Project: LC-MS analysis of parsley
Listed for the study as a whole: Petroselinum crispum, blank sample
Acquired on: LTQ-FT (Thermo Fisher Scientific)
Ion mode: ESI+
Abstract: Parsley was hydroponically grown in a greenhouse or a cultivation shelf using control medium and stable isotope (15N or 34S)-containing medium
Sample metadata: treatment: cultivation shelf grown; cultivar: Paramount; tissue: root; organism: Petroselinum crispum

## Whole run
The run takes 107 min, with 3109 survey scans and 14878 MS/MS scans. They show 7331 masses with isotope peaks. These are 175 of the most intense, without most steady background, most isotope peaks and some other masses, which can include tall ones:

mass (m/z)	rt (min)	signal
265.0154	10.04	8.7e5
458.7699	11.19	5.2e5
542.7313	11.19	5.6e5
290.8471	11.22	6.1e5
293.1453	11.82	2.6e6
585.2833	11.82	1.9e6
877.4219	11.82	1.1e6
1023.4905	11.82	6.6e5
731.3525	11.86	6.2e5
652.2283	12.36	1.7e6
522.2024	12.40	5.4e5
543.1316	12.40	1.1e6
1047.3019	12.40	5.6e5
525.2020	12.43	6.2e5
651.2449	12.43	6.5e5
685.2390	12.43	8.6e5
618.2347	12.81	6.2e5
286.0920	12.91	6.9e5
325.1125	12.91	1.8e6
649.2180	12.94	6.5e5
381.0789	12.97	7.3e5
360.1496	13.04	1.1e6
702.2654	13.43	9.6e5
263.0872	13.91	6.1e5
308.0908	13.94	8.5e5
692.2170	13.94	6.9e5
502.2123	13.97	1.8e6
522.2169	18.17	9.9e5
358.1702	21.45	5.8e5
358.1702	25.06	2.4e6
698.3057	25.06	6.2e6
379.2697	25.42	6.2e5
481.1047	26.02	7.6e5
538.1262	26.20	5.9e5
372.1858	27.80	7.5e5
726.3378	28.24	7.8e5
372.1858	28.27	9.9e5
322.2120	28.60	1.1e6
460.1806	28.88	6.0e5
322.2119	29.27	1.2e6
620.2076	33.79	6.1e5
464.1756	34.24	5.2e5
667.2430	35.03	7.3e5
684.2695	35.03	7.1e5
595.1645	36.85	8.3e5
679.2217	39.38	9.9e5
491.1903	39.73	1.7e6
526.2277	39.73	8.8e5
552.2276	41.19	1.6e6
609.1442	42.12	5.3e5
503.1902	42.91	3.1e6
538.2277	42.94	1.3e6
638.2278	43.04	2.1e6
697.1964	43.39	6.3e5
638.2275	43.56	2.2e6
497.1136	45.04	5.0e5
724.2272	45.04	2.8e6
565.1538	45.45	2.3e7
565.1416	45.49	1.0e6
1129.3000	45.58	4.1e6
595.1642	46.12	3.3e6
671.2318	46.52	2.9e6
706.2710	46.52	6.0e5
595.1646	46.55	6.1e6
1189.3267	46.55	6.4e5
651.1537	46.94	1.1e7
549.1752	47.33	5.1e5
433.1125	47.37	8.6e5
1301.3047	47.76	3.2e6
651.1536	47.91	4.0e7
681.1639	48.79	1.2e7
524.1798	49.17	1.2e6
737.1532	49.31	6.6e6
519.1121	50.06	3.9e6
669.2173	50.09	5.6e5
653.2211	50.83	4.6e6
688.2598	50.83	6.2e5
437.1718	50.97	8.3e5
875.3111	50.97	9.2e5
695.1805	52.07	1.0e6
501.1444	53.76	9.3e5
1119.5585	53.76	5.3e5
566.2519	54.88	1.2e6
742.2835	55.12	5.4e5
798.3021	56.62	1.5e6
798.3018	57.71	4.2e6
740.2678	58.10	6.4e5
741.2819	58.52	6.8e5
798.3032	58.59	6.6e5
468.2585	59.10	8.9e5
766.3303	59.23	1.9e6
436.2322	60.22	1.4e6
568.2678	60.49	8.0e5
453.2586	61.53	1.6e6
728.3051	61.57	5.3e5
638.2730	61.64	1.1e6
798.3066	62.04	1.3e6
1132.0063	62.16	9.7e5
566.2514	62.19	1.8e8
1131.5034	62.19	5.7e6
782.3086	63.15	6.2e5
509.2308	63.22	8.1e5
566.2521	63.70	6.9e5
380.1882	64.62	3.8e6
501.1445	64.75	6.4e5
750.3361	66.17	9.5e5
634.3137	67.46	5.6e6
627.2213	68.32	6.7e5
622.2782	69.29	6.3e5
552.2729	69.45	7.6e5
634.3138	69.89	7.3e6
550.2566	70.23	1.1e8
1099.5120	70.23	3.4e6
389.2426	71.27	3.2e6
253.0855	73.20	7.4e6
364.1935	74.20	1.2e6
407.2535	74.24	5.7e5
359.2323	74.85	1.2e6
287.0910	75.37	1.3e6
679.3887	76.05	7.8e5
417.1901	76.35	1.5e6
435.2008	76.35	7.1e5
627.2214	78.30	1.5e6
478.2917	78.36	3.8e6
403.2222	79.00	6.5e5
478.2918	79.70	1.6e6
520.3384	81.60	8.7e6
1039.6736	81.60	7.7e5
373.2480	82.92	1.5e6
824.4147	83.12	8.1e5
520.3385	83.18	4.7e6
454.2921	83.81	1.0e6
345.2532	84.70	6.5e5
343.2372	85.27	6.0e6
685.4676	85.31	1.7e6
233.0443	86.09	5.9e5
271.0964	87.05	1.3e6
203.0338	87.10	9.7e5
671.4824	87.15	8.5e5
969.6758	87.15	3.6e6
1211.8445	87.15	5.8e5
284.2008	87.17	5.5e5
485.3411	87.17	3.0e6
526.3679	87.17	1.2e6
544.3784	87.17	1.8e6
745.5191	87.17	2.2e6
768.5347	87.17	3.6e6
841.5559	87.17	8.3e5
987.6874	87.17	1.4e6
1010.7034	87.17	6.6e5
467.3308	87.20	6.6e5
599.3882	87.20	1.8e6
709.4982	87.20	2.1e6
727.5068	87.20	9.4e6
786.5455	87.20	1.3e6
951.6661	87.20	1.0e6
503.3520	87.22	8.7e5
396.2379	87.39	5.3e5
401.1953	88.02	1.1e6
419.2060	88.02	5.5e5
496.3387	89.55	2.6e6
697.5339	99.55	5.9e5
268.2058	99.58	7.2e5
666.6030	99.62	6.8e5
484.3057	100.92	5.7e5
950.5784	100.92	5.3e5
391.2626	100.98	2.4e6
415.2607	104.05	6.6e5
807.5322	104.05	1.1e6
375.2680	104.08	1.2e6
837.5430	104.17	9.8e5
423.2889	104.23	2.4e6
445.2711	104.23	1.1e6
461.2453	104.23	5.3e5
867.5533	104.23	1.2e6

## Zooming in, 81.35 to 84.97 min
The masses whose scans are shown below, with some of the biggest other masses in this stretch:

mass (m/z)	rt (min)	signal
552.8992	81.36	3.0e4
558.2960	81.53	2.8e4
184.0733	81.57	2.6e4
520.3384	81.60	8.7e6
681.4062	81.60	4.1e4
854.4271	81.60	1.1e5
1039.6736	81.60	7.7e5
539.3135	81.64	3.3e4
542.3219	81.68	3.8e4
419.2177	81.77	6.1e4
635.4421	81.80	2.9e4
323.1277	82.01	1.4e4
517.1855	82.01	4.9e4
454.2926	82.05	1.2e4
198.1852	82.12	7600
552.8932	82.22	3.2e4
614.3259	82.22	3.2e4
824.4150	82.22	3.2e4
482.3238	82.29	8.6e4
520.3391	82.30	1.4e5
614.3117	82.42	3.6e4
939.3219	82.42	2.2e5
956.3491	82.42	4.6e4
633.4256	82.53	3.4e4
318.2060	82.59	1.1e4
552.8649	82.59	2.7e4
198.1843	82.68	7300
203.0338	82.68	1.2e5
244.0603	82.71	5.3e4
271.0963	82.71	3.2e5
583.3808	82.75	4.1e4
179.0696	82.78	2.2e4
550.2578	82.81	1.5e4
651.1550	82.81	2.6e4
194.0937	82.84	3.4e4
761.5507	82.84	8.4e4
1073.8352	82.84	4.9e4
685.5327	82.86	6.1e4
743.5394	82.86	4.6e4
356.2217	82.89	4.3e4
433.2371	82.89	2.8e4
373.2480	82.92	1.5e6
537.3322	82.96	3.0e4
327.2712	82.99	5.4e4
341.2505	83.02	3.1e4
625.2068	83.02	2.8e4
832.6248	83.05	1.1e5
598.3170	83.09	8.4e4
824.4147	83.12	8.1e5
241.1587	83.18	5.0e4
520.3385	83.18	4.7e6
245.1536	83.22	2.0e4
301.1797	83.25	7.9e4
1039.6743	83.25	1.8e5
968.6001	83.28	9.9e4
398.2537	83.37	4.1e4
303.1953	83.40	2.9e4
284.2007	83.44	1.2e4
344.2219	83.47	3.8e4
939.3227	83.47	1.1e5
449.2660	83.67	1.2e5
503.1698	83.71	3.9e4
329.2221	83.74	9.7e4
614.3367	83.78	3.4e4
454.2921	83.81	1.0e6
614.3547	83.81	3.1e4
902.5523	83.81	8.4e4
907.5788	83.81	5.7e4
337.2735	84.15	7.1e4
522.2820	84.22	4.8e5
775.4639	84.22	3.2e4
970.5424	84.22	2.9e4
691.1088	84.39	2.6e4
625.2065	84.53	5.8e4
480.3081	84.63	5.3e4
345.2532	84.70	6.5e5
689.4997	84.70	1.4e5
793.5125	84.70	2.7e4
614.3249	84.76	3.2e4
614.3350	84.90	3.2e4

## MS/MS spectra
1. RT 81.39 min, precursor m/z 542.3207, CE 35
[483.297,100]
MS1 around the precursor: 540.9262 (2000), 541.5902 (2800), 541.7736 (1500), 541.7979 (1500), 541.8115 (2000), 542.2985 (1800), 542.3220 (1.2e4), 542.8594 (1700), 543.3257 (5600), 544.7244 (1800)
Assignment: Best ion formula, uncertain: C26H50NNaO7P+. Another ion of the same compound would help confirm this. Much of the strong signal is not assigned to this ion.

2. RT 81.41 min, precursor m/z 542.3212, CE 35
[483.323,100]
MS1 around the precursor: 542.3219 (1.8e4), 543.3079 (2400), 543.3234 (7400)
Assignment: A weak lead: LPC 18:2, C26H50NO7P, [M+Na]+. Another ion of the same compound would help confirm this. (p = 0.66).
Fragment ions: 483.323: C25H49NaO5P+ (loss of CHNO2)

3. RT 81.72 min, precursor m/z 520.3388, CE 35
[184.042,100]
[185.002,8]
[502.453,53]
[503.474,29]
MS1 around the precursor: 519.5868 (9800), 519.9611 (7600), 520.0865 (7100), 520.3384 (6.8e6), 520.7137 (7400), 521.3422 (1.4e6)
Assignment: This mass peaks at the same time as that of scan 2, and the two masses fit one molecule, C26H50NO7P, as [M+Na]+ there and [M+H]+ here. That would make the ion C26H51NO7P+.

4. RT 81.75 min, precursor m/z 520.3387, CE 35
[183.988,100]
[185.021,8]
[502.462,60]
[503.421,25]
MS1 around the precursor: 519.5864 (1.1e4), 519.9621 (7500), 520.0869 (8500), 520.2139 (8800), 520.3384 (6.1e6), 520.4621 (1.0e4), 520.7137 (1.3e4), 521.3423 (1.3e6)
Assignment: This mass peaks at the same time as that of scan 2, and the two masses fit one molecule, C26H50NO7P, as [M+Na]+ there and [M+H]+ here. That would make the ion C26H51NO7P+.

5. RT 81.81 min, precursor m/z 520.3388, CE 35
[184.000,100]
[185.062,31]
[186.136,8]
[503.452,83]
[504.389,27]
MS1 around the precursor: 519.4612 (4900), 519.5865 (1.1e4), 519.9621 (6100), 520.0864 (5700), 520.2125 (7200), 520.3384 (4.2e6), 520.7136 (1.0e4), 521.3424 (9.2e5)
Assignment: This mass peaks at the same time as that of scan 2, and the two masses fit one molecule, C26H50NO7P, as [M+Na]+ there and [M+H]+ here. So this ion is probably C26H51NO7P+.

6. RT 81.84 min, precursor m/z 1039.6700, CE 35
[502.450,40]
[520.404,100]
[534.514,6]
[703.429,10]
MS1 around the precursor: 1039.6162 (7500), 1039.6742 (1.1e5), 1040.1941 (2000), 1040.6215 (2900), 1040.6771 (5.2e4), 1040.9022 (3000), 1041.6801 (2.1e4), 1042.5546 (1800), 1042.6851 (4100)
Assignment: Best ion formula, uncertain: C52H101N2O14P2+. Another ion of the same compound would help confirm this. Much of the strong signal is not assigned to this ion.

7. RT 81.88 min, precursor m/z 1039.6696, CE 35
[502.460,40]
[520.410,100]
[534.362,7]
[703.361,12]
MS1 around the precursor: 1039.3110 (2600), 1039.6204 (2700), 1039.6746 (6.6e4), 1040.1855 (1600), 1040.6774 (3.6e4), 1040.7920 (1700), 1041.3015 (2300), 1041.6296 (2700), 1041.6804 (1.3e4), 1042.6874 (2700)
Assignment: Best ion formula, uncertain: C52H101N2O14P2+. Another ion of the same compound would help confirm this. Much of the strong signal is not assigned to this ion.

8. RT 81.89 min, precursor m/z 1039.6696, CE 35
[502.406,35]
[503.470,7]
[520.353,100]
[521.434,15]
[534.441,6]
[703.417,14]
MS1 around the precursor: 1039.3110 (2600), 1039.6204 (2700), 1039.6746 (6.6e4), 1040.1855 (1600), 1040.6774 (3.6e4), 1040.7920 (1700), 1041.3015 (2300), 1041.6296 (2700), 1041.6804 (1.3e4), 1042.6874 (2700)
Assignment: Best ion formula, uncertain: C52H101N2O14P2+. Another ion of the same compound would help confirm this. Much of the strong signal is not assigned to this ion.

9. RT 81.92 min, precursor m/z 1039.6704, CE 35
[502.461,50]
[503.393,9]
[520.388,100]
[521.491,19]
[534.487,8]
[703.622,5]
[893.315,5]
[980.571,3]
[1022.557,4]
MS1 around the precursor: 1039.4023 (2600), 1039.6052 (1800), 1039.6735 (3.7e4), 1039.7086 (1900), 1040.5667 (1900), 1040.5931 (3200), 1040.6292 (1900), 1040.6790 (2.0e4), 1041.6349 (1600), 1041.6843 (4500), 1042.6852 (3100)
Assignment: Best ion formula, uncertain: C52H101N2O14P2+. Another ion of the same compound would help confirm this. Much of the strong signal is not assigned to this ion.

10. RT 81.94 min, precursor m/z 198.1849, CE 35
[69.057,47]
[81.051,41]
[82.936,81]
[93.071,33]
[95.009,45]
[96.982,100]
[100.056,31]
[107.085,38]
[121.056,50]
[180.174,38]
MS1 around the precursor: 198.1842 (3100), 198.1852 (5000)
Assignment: Best ion formula, uncertain: C12H24NO+. Much of the strong signal is not assigned to this ion.

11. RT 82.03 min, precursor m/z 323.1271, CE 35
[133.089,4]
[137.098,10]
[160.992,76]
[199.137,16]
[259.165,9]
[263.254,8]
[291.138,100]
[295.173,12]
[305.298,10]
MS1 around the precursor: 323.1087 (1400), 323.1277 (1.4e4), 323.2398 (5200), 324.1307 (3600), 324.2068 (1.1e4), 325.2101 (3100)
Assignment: Best ion formula, uncertain: C20H19O4+. A better scan would help confirm this. Much of the strong signal is not assigned to this ion.

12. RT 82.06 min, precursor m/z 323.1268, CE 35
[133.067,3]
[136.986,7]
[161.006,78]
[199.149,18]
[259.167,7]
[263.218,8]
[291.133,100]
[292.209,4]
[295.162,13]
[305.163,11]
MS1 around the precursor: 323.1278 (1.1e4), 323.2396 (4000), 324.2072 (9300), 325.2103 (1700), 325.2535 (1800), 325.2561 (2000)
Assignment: Best ion formula, uncertain: C20H19O4+. A better scan would help confirm this. Much of the strong signal is not assigned to this ion.

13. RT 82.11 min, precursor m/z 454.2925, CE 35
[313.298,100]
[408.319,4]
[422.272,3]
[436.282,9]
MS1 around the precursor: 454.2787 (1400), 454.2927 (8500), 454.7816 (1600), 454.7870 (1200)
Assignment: Best ion formula, uncertain: C21H45NO7P+. (p = 0.78).
Fragment ions: 436.282: C21H43NO6P+ (loss of H2O)

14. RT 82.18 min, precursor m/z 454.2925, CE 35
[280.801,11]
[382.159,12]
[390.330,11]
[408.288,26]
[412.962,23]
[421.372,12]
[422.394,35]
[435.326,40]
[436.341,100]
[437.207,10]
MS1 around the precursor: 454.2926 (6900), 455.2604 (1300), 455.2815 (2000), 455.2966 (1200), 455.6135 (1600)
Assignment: Best ion formula, uncertain: C21H45NO7P+. A better scan would help confirm this. Much of the strong signal is not assigned to this ion.

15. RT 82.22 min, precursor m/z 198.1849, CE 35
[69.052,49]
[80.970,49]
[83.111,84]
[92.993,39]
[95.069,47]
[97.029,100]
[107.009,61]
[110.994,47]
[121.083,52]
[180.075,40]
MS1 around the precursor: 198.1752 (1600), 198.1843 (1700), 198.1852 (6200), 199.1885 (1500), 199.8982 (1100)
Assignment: Best ion formula, uncertain: C12H24NO+. Much of the strong signal is not assigned to this ion.

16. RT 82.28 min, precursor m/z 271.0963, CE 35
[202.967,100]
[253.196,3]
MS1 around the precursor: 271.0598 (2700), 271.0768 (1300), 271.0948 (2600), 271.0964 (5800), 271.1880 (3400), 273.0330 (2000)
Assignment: Best ion formula, uncertain: C16H15O4+. A better scan would help confirm this. Much of the strong signal is not assigned to this ion. The spectrum may be mixed.

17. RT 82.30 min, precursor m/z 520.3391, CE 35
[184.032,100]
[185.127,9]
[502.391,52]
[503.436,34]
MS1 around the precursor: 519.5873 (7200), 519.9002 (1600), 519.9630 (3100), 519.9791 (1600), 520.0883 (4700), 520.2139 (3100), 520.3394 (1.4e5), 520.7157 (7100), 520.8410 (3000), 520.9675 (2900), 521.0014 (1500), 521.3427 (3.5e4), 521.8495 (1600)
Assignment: Best ion formula, uncertain: C26H51NO7P+. A better scan would help confirm this.

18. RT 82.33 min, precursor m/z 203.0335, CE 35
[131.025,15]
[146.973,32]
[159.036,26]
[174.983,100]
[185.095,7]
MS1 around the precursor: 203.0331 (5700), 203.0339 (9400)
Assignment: Best ion formula, uncertain: C11H7O4+. A better scan would help confirm this. Much of the strong signal is not assigned to this ion.

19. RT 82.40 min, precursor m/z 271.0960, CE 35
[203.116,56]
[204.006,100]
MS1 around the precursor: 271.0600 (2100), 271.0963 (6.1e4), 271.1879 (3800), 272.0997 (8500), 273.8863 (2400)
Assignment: Best ion formula, uncertain: C16H15O4+. A better scan would help confirm this. Much of the strong signal is not assigned to this ion.

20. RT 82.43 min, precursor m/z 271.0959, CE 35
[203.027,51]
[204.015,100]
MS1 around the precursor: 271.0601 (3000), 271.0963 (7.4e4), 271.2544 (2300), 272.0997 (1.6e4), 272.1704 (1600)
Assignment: Best ion formula, uncertain: C16H15O4+. A better scan would help confirm this. Much of the strong signal is not assigned to this ion.

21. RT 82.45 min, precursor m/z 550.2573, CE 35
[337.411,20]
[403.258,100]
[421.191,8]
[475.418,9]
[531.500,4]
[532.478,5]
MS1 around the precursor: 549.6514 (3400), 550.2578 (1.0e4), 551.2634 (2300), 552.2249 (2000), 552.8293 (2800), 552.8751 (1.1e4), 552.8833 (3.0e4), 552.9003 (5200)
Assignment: Formula candidates: C27H40N3O7S+, score 0.15. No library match.

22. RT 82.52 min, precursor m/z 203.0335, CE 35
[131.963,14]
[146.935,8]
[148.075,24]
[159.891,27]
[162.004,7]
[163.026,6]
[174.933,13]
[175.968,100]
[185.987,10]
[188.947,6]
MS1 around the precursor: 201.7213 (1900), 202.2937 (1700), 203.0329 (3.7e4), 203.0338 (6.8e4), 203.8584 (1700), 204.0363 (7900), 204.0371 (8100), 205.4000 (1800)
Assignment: Likely inorganic or metal-containing ion. (p = 0.65)

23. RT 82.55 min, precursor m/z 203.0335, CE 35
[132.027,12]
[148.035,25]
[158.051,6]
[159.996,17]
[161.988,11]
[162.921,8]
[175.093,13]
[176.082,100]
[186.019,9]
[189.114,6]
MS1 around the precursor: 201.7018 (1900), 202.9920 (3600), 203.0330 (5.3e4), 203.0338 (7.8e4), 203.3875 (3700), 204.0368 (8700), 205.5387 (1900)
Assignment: Best ion formula, uncertain: C11H7O4+. A better scan would help confirm this. Much of the strong signal is not assigned to this ion.

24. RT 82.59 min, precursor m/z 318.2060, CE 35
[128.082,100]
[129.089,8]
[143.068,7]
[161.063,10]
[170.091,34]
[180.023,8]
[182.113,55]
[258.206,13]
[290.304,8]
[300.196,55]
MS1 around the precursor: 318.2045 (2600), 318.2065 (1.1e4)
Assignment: Best ion formula, uncertain: C19H28NO3+.

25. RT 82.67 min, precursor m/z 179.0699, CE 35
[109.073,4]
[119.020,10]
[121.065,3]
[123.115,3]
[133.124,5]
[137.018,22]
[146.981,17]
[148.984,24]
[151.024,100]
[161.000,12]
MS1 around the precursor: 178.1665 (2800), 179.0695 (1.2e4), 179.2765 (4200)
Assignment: Best ion formula, uncertain: C10H11O3+. A better scan would help confirm this. Much of the strong signal is not assigned to this ion.

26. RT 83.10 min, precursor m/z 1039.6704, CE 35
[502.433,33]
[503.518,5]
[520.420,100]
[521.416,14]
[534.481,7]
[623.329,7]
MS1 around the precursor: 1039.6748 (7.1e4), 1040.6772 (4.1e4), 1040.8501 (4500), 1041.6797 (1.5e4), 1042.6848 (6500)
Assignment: Best ion formula, uncertain: C52H101N2O14P2+. Another ion of the same compound would help confirm this. Much of the strong signal is not assigned to this ion.

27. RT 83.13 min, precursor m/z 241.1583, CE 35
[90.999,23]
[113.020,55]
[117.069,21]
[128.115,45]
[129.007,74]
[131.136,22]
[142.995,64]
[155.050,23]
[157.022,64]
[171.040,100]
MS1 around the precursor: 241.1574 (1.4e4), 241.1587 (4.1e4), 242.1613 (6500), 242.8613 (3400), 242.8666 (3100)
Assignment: Small ions: 117.069 C9H9+. No formula scored well. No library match.

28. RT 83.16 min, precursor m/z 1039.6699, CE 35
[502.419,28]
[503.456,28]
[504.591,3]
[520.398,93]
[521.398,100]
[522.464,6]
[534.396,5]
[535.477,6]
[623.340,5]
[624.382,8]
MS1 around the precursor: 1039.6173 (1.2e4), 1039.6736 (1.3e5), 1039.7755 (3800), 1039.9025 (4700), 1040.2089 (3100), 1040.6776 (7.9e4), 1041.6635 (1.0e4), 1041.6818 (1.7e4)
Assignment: Best ion formula, uncertain: C52H101N2O14P2+. Another ion of the same compound would help confirm this. Much of the strong signal is not assigned to this ion.

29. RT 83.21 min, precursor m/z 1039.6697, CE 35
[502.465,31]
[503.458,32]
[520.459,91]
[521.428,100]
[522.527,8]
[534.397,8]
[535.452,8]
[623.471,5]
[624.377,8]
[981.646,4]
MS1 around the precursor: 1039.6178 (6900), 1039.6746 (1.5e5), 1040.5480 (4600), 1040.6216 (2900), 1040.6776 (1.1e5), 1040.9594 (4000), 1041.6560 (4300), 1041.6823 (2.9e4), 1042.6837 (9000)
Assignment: Best ion formula, uncertain: C52H101N2O14P2+. Another ion of the same compound would help confirm this. Much of the strong signal is not assigned to this ion.

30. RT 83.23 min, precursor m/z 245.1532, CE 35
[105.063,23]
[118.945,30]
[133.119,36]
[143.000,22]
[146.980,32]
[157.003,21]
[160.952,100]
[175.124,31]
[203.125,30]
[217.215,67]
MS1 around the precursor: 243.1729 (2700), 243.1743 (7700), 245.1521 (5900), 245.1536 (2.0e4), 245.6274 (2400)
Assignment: No formula scored well. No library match.

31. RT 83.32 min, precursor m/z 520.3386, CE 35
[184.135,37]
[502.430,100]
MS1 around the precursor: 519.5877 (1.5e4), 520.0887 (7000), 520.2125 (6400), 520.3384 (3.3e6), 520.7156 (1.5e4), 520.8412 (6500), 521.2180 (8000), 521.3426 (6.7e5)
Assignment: Best ion formula, uncertain: C26H51NO7P+. Much of the strong signal is not assigned to this ion.

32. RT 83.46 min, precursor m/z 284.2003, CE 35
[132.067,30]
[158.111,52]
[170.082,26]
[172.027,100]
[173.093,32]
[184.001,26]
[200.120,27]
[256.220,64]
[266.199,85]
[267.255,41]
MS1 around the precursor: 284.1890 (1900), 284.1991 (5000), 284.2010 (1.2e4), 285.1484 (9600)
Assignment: No formula scored well. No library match.

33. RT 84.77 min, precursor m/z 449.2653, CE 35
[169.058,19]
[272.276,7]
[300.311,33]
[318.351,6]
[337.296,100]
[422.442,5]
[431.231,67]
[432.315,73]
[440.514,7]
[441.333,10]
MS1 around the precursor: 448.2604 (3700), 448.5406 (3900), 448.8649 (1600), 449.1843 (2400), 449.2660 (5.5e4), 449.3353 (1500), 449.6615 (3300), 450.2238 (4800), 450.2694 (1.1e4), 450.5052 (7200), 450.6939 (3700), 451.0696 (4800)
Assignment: Best ion formula, uncertain: C22H42O7P+. A better scan would help confirm this. Much of the strong signal is not assigned to this ion.

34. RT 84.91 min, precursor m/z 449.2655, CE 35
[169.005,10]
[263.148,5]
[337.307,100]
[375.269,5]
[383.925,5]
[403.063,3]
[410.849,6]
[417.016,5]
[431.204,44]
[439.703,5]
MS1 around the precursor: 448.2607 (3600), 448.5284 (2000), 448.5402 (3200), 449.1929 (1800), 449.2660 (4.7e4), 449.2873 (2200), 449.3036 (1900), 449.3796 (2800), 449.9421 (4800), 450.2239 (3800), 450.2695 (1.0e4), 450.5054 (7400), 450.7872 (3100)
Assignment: Best ion formula, uncertain: C22H42O7P+. A better scan would help confirm this. Much of the strong signal is not assigned to this ion.

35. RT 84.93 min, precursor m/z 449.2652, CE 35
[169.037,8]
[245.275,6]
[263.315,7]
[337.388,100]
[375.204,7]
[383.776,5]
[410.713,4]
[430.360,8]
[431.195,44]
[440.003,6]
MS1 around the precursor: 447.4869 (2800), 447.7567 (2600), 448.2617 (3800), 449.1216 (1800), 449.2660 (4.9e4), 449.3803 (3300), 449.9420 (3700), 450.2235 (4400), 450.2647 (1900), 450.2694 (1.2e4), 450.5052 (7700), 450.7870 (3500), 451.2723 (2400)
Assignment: Best ion formula, uncertain: C22H42O7P+. A better scan would help confirm this. Much of the strong signal is not assigned to this ion.

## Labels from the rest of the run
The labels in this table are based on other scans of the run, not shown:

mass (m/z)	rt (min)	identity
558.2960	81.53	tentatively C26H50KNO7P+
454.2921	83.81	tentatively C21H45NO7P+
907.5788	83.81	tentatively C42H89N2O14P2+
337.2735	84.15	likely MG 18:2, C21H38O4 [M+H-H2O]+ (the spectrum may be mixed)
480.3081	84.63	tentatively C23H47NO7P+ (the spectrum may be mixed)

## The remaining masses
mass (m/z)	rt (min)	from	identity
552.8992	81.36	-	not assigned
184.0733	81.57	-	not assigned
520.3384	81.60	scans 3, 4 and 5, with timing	probably [M+H]+ of the molecule that gives 542.3219 (tentatively LPC 18:2)
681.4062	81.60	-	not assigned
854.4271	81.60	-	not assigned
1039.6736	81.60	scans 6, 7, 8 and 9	tentatively C52H101N2O14P2+ (the spectrum may be mixed)
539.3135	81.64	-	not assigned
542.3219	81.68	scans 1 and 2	tentatively LPC 18:2, C26H50NO7P [M+Na]+
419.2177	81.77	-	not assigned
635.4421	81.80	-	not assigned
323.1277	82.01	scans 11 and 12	tentatively C20H19O4+ (the spectrum may be mixed)
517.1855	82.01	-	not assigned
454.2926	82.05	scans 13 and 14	tentatively C21H45NO7P+
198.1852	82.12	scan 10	tentatively C12H24NO+ (the spectrum may be mixed)
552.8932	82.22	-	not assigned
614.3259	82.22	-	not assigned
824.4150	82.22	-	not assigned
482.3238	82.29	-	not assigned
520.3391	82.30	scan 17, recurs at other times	tentatively C26H51NO7P+ (perhaps background, or a peak's tail)
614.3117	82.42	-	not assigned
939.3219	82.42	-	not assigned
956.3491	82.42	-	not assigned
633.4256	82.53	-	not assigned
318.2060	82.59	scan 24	tentatively C19H28NO3+
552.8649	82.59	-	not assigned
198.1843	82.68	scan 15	tentatively C12H24NO+ (the spectrum may be mixed)
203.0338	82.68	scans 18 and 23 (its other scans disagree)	tentatively C11H7O4+ (the spectrum may be mixed)
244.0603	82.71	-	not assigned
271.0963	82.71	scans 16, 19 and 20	tentatively C16H15O4+ (the spectrum may be mixed)
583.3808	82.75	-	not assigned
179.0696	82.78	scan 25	tentatively C10H11O3+ (the spectrum may be mixed)
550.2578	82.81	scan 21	not assigned
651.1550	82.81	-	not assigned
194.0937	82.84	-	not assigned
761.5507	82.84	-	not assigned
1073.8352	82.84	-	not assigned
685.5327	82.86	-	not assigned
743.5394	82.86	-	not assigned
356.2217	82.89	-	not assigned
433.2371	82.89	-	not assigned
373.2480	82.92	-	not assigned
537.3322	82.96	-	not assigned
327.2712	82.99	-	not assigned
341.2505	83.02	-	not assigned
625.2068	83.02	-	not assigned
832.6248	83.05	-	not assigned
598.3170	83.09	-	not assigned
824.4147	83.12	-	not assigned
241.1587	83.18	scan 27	not assigned
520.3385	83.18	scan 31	tentatively C26H51NO7P+ (the spectrum may be mixed)
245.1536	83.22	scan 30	not assigned
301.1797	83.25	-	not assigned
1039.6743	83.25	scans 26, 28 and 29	tentatively C52H101N2O14P2+ (the spectrum may be mixed)
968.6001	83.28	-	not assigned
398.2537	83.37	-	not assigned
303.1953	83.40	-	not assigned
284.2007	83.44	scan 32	not assigned
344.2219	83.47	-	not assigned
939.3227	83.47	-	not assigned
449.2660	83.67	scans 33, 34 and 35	tentatively C22H42O7P+ (the spectrum may be mixed)
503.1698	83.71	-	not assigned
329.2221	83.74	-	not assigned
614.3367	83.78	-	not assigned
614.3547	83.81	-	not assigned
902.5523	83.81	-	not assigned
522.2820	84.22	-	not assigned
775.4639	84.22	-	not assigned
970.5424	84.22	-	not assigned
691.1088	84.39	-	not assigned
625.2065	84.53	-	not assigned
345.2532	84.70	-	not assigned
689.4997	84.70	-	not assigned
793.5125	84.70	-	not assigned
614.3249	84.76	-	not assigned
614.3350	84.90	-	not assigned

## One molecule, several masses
- At 81.68 min, 2 masses probably come from one molecule, tentatively LPC 18:2 (C26H50NO7P): 542.3219 [M+Na]+ and 520.3384 [M+H]+.